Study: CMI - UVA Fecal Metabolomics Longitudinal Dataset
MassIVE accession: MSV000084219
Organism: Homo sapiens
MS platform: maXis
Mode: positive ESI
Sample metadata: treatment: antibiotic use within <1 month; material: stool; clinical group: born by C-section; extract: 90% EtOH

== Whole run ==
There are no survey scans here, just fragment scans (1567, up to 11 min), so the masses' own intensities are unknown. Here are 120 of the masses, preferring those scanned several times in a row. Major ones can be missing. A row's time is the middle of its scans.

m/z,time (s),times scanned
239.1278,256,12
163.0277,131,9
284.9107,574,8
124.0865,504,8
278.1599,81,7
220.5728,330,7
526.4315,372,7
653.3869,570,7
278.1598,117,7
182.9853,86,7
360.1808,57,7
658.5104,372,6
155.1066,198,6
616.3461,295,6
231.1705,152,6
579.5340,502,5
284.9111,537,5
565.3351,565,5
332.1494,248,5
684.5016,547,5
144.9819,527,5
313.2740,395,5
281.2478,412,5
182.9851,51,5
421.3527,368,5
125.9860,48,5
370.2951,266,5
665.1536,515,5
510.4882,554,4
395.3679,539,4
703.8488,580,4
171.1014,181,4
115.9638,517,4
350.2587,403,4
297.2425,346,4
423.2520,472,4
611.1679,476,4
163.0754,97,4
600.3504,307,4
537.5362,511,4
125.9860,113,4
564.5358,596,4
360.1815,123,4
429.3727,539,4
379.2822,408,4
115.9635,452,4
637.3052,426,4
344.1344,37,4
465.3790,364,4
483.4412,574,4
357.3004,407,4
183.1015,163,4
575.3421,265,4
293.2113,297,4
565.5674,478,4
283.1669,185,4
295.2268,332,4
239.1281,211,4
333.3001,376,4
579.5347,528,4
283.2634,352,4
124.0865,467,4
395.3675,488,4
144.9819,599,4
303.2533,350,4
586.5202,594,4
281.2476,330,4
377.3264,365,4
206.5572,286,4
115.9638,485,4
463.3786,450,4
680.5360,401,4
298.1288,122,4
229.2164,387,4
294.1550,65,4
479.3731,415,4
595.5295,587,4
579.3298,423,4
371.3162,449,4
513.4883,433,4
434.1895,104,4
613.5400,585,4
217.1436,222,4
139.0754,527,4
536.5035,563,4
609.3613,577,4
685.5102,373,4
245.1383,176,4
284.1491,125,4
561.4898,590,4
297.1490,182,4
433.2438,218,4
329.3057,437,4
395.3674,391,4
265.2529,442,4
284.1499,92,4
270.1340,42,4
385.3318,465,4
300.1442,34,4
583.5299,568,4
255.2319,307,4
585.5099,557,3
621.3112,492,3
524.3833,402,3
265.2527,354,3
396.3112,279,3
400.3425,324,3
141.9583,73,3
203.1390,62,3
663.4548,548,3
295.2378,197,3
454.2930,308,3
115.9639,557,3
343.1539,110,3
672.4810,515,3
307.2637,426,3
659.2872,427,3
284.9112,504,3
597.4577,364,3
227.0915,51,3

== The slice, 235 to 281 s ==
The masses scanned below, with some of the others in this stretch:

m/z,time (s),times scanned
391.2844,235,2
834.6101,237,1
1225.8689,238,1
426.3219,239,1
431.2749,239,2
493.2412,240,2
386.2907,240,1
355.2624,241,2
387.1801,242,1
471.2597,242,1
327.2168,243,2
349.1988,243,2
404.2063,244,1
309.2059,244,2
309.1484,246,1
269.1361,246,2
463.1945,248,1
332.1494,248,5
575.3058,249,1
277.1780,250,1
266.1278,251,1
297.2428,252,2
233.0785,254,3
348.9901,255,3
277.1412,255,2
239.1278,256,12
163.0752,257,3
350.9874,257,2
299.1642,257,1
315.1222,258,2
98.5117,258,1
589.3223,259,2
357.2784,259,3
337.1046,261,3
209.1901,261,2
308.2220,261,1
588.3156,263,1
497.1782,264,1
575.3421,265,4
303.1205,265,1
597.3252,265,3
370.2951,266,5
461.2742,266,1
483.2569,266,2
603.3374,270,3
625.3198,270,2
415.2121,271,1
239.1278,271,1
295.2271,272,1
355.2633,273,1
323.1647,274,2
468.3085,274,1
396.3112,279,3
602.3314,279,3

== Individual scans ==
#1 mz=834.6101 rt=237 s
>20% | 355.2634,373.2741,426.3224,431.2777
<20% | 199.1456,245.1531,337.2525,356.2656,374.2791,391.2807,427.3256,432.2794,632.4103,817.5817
Ion formula C48H84NO10+; adduct and structure open. Estimated probability 0.97. Class: Steroids and steroid derivatives.
Assigned peaks:
  m/z 245.1531 C16H21O2+
  m/z 337.2525 C24H33O+
  m/z 355.2634 C24H35O2+
  m/z 373.2741 C24H37O3+
  m/z 431.2777 C26H39O5+
  m/z 817.5817 C48H81O10+ loss of NH3

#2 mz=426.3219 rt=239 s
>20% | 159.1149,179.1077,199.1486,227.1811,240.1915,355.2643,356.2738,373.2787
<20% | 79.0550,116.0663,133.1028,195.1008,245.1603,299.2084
Best ion formula, uncertain: C24H44NO5+.

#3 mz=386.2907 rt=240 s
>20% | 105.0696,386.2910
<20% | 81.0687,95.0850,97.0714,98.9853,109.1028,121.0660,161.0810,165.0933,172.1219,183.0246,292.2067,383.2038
Best ion formula, uncertain: C21H40NO5+.

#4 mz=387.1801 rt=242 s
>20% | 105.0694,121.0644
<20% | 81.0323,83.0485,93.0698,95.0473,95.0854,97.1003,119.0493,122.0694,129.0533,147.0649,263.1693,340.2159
C22H27O6+; most likely C22H26O6 as [M+H]+. No structure assigned. Estimated probability 0.86.
Assigned peaks:
  m/z 83.0485 C5H7O+
  m/z 93.0698 C7H9+
  m/z 95.0854 C7H11+
  m/z 105.0694 C8H9+
  m/z 119.0493 C8H7O+
  m/z 121.0644 C8H9O+
  m/z 147.0649 C6H11O4+
Possible structures for C22H26O6 [M+H]+ (probability):
  Cc1ccc(C2OC3COC(c4ccc(C)cc4)OC3C(C(O)CO)O2)cc1, p=0.51
  Cc1ccc(C2OCC(C3OC(c4ccc(C)cc4)OC3C(O)CO)O2)cc1, p=0.05
  Cc1ccc(C2OCC(C(O)C(O)C3COC(c4ccc(C)cc4)O3)O2)cc1, p=0.04
  not listed, p=0.40

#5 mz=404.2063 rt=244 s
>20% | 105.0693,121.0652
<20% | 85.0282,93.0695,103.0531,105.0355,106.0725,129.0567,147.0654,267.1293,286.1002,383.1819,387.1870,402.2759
Elutes with scan 4, and the two masses fit one molecule, C22H26O6, as [M+H]+ there and [M+NH4]+ here. The ion is then C22H30NO6+.
Assigned peaks:
  m/z 85.0282 C4H5O2+
  m/z 93.0695 C7H9+
  m/z 105.0693 C8H9+
  m/z 121.0652 C8H9O+
  m/z 147.0654 C6H11O4+
Possible structures for C22H26O6 [M+NH4]+ (probability):
  Cc1ccc(C2OC3COC(c4ccc(C)cc4)OC3C(C(O)CO)O2)cc1, p=0.47
  Cc1ccc(C2OCC(C(O)C(O)C3COC(c4ccc(C)cc4)O3)O2)cc1, p=0.09
  Cc1ccccc1C1OC2COC(c3ccccc3C)OC2C(C(O)CO)O1, p=0.04
  Cc1ccc(C2OCC(C3OC(c4ccc(C)cc4)OC3C(O)CO)O2)cc1, p=0.03
  not listed, p=0.37

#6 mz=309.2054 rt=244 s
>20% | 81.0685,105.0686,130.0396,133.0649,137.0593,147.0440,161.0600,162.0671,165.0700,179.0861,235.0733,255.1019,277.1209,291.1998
Ion formula C18H29O4+; adduct and structure open. This scan alone may not settle the call.

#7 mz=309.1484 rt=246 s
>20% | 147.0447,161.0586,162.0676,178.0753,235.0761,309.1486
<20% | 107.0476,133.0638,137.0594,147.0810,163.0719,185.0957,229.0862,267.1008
Best ion formula, uncertain: C20H21O3+. Estimated probability 0.81.
Assigned peaks:
  m/z 133.0638 C9H9O+
  m/z 137.0594 C8H9O2+
  m/z 147.0810 C10H11O+
  m/z 161.0586 C10H9O2+
  m/z 162.0676 C10H10O2+•
  m/z 185.0957 C13H13O+
  m/z 229.0862 C14H13O3+ loss of C6H8
  m/z 267.1008 C17H15O3+ loss of C3H6
  m/z 309.1486 C20H21O3+ (precursor)

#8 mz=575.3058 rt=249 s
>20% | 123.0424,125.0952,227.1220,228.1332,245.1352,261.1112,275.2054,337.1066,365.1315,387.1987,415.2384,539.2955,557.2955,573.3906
Ion formula C28H47O12+; adduct and structure open. This scan alone may not settle the call. Some main peaks are unassigned, so the spectrum may be mixed.

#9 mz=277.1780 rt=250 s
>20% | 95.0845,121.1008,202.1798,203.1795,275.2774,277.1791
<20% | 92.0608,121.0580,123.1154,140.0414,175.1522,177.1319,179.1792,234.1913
Fragments with one fitting formula: 121.1008 C9H13+. No confident formula. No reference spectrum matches.

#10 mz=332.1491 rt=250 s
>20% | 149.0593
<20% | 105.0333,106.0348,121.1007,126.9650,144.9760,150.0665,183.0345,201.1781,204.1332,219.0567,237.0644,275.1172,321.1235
Ion formula C18H22NO5+; adduct and structure open. Estimated probability 0.96.
Assigned peaks:
  m/z 105.0333 C7H5O+
  m/z 121.1007 C9H13+
  m/z 149.0593 C9H9O2+

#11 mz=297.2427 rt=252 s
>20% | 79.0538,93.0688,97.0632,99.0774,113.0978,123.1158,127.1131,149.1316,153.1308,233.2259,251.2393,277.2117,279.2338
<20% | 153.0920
Ion formula C18H33O3+; adduct and structure open.

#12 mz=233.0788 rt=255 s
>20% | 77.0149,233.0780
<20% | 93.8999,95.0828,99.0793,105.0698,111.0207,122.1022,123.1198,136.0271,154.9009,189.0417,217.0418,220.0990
Best ion formula, uncertain: C11H14NaO4+. This scan alone may not settle the call.

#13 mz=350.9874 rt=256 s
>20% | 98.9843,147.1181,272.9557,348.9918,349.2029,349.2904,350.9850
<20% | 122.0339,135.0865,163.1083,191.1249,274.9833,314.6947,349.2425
Best ion formula, uncertain: C9H18Cl3NaO4P+. What was isolated is the M+2 isotope of that ion.

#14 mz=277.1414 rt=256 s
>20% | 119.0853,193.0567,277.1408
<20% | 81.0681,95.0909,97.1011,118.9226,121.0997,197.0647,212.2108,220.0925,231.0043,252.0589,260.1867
Ion formula C14H22NaO4+; adduct and structure open. This ion alone may not settle the call.

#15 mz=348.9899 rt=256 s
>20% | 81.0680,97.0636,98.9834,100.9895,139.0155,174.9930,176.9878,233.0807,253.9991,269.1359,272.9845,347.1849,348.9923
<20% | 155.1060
No confident formula. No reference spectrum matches.

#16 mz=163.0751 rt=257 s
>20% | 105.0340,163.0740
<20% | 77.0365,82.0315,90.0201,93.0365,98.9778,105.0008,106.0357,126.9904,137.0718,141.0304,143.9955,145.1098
C10H11O2+; most likely C10H10O2 as [M+H]+. No structure assigned. This scan alone may not settle the call. Estimated probability 0.91.
Assigned peaks:
  m/z 105.0340 C7H5O+ loss of C3H6O
  m/z 163.0740 C10H11O2+ (precursor)
Possible structures for C10H10O2 [M+H]+ (probability):
  Benzoylacetone, CC(=O)CC(=O)c1ccccc1, p=0.37
  1-(7-methoxycyclohepta-1,3,4,6-tetraen-1-yl)ethanone, COC1=CC=C=CC=C1C(C)=O, p=0.16
  Allyl benzoate, C=CCOC(=O)c1ccccc1, p=0.05
  not listed, p=0.42

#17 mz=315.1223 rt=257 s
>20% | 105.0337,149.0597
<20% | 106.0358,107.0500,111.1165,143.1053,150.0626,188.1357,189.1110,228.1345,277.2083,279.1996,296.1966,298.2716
[M+H]+ of C18H18O5; a weak lead is Diethylene glycol dibenzoate, O=C(OCCOCCOC(=O)c1ccccc1)c1ccccc1 or something close to it. Estimated probability 0.64.
Assigned peaks:
  m/z 105.0337 C7H5O+
  m/z 149.0597 C9H9O2+
Possible structures for C18H18O5 [M+H]+ (probability):
  Diethylene glycol dibenzoate, O=C(OCCOCCOC(=O)c1ccccc1)c1ccccc1, p=0.45
  not listed, p=0.55

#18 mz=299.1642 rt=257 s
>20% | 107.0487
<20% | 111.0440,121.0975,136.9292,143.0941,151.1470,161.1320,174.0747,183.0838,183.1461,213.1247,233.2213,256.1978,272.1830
Ion formula C19H23O3+; adduct and structure open. Estimated probability 0.97.
Assigned peaks:
  m/z 107.0487 C7H7O+
  m/z 111.0440 C6H7O2+
  m/z 151.1470 C11H19+
  m/z 161.1320 C12H17+

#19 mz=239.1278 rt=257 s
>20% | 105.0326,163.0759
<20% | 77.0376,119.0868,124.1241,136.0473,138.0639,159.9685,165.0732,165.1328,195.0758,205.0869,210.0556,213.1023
C13H19O4+; most likely C13H18O4 as [M+H]+. No structure assigned. Estimated probability 0.81. Class: Benzene and substituted derivatives.
Assigned peaks:
  m/z 77.0376 C6H5+
  m/z 105.0326 C7H5O+
  m/z 163.0759 C10H11O2+ loss of C3H8O2

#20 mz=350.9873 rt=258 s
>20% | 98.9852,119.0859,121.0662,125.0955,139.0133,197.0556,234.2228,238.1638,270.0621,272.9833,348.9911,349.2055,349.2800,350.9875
Best ion formula, uncertain: C9H18Cl3NaO4P+. What was isolated is the M+2 isotope of that ion.

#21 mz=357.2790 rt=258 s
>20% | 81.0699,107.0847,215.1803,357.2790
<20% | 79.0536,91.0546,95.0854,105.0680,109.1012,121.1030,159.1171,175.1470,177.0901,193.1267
Ion formula C24H37O2+; adduct and structure open.

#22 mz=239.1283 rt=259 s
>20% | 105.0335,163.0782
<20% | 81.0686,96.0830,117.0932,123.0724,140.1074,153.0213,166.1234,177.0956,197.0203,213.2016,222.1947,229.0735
Ion formula C13H19O4+; adduct and structure open. This scan alone may not settle the call. Some main peaks are unassigned, so the spectrum may be mixed.

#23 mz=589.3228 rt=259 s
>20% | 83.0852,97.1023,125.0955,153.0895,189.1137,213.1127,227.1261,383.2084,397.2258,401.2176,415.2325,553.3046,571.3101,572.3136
Best ion formula, uncertain: C29H49O12+. This ion alone may not settle the call.

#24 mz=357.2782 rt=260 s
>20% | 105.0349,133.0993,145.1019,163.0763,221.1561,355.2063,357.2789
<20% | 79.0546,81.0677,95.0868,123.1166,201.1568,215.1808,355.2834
Ion formula C24H37O2+; adduct and structure open. This scan alone may not settle the call.

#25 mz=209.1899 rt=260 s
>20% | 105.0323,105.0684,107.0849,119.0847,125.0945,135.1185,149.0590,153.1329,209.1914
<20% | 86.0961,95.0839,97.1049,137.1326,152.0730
Fragments with one fitting formula: 137.1326 C10H17+, 107.0849 C8H11+. No confident formula. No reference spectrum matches.

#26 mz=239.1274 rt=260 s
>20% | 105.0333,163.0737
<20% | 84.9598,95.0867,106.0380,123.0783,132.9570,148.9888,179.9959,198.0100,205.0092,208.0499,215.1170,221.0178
C13H19O4+; most likely C13H18O4 as [M+H]+. No structure assigned. This scan alone may not settle the call. Estimated probability 0.84.
Assigned peaks:
  m/z 105.0333 C7H5O+

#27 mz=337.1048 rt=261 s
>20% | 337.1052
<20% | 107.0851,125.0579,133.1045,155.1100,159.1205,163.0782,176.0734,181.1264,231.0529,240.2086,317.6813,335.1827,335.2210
Best ion formula, uncertain: C18H18NaO5+. This ion alone may not settle the call.

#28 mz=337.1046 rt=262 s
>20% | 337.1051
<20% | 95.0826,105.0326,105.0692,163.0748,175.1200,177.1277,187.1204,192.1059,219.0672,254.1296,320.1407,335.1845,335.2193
Best ion formula, uncertain: C18H18NaO5+. This ion alone may not settle the call.

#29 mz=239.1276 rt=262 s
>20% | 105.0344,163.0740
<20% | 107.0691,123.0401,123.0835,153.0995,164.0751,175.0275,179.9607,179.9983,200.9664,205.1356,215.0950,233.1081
Ion formula C13H19O4+; adduct and structure open. This scan alone may not settle the call.

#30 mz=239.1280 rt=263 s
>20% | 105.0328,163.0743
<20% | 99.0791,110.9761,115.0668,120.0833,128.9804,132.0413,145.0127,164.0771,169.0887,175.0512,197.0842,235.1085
C13H19O4+; most likely C13H18O4 as [M+H]+. No structure assigned. Estimated probability 0.80. Class: Benzene and substituted derivatives.
Assigned peaks:
  m/z 105.0328 C7H5O+
  m/z 163.0743 C10H11O2+ loss of C3H8O2

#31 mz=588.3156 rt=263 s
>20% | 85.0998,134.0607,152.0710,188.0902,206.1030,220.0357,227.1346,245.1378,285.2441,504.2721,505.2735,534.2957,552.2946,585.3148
Mass differences fit 2 H2O to 552.2946. No confident formula. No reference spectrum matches.

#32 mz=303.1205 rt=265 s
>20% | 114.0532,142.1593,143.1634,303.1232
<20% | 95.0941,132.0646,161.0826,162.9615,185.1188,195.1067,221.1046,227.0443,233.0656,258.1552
No confident formula. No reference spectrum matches.

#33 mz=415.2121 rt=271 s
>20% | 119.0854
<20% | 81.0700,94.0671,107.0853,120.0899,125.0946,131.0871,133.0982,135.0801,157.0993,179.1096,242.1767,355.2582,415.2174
C24H31O6+; most likely C24H30O6 as [M+H]+. No structure assigned. Estimated probability 0.76.
Assigned peaks:
  m/z 81.0700 C6H9+
  m/z 107.0853 C8H11+
  m/z 119.0854 C9H11+
  m/z 135.0801 C9H11O+

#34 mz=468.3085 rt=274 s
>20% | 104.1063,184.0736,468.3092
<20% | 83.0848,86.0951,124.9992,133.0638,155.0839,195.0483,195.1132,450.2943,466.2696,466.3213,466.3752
[M+H]+ of LPC 14:0, C22H46NO7P (rule-based lipid annotation). Branching and the place of the chain on the backbone are not determined.
Assigned peaks:
  m/z 104.1063 C5H14NO+
  m/z 124.9992 C2H6O4P+
  m/z 184.0736 C5H15NO4P+
  m/z 468.3092 C22H47NO7P+ (precursor)

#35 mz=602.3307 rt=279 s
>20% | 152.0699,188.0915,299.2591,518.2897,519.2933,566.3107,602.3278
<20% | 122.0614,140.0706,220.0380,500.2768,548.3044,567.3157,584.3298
Fragments with one fitting formula: 152.0699 C8H10NO2+, 140.0706 C7H10NO2+. No confident formula. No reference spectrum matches.

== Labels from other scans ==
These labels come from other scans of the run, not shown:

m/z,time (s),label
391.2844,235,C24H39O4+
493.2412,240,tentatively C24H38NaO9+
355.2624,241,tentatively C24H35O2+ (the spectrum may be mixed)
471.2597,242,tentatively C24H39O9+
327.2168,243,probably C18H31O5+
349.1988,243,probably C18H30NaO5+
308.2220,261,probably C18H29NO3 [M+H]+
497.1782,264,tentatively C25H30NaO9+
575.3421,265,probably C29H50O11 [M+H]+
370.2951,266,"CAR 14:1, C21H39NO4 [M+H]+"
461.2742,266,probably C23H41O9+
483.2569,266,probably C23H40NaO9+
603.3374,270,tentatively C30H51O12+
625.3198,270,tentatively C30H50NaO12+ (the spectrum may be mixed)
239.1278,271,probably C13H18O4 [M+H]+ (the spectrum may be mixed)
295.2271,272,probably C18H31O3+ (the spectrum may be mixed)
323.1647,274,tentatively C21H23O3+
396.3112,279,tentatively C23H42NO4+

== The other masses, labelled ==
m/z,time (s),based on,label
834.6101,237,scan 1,C48H84NO10+
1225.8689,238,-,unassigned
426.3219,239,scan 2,tentatively C24H44NO5+
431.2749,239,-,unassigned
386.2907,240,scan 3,tentatively C21H40NO5+
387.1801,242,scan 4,probably C22H26O6 [M+H]+
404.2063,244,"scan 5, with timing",probably [M+NH4]+ of the molecule that gives 387.1801 (C22H26O6)
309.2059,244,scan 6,probably C18H29O4+
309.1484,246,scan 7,tentatively C20H21O3+
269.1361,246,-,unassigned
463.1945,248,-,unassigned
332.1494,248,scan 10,C18H22NO5+
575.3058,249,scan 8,probably C28H47O12+ (the spectrum may be mixed)
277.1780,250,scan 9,unassigned
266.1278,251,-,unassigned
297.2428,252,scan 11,probably C18H33O3+
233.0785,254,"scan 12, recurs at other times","tentatively C11H14NaO4+ (perhaps background, or a peak's tail)"
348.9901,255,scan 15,unassigned
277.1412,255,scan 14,probably C14H22NaO4+
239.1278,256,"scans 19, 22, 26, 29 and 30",probably C13H18O4 [M+H]+
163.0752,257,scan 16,probably C10H10O2 [M+H]+
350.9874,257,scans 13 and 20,perhaps an isotope peak of C9H18Cl3NaO4P+
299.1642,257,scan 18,C19H23O3+
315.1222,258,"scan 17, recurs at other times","tentatively Diethylene glycol dibenzoate or an isomer, C18H18O5 [M+H]+, usually a lab contaminant (perhaps background, or a peak's tail)"
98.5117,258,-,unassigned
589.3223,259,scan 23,tentatively C29H49O12+
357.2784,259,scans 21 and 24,probably C24H37O2+
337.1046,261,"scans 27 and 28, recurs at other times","tentatively C18H18NaO5+ (perhaps background, or a peak's tail)"
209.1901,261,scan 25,unassigned
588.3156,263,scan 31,unassigned
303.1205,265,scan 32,unassigned
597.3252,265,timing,probably [M+Na]+ of the molecule that gives 575.3421 (C29H50O11)
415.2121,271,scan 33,probably C24H30O6 [M+H]+
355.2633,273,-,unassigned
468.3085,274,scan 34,"LPC 14:0, C22H46NO7P [M+H]+"
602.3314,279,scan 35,unassigned

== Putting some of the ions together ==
- At 242 s, 2 masses probably come from one molecule, C22H26O6: 387.1801 [M+H]+ and 404.2063 [M+NH4]+.
- At 265 s, 2 masses probably come from one molecule, C29H50O11: 575.3421 [M+H]+ and 597.3252 [M+Na]+.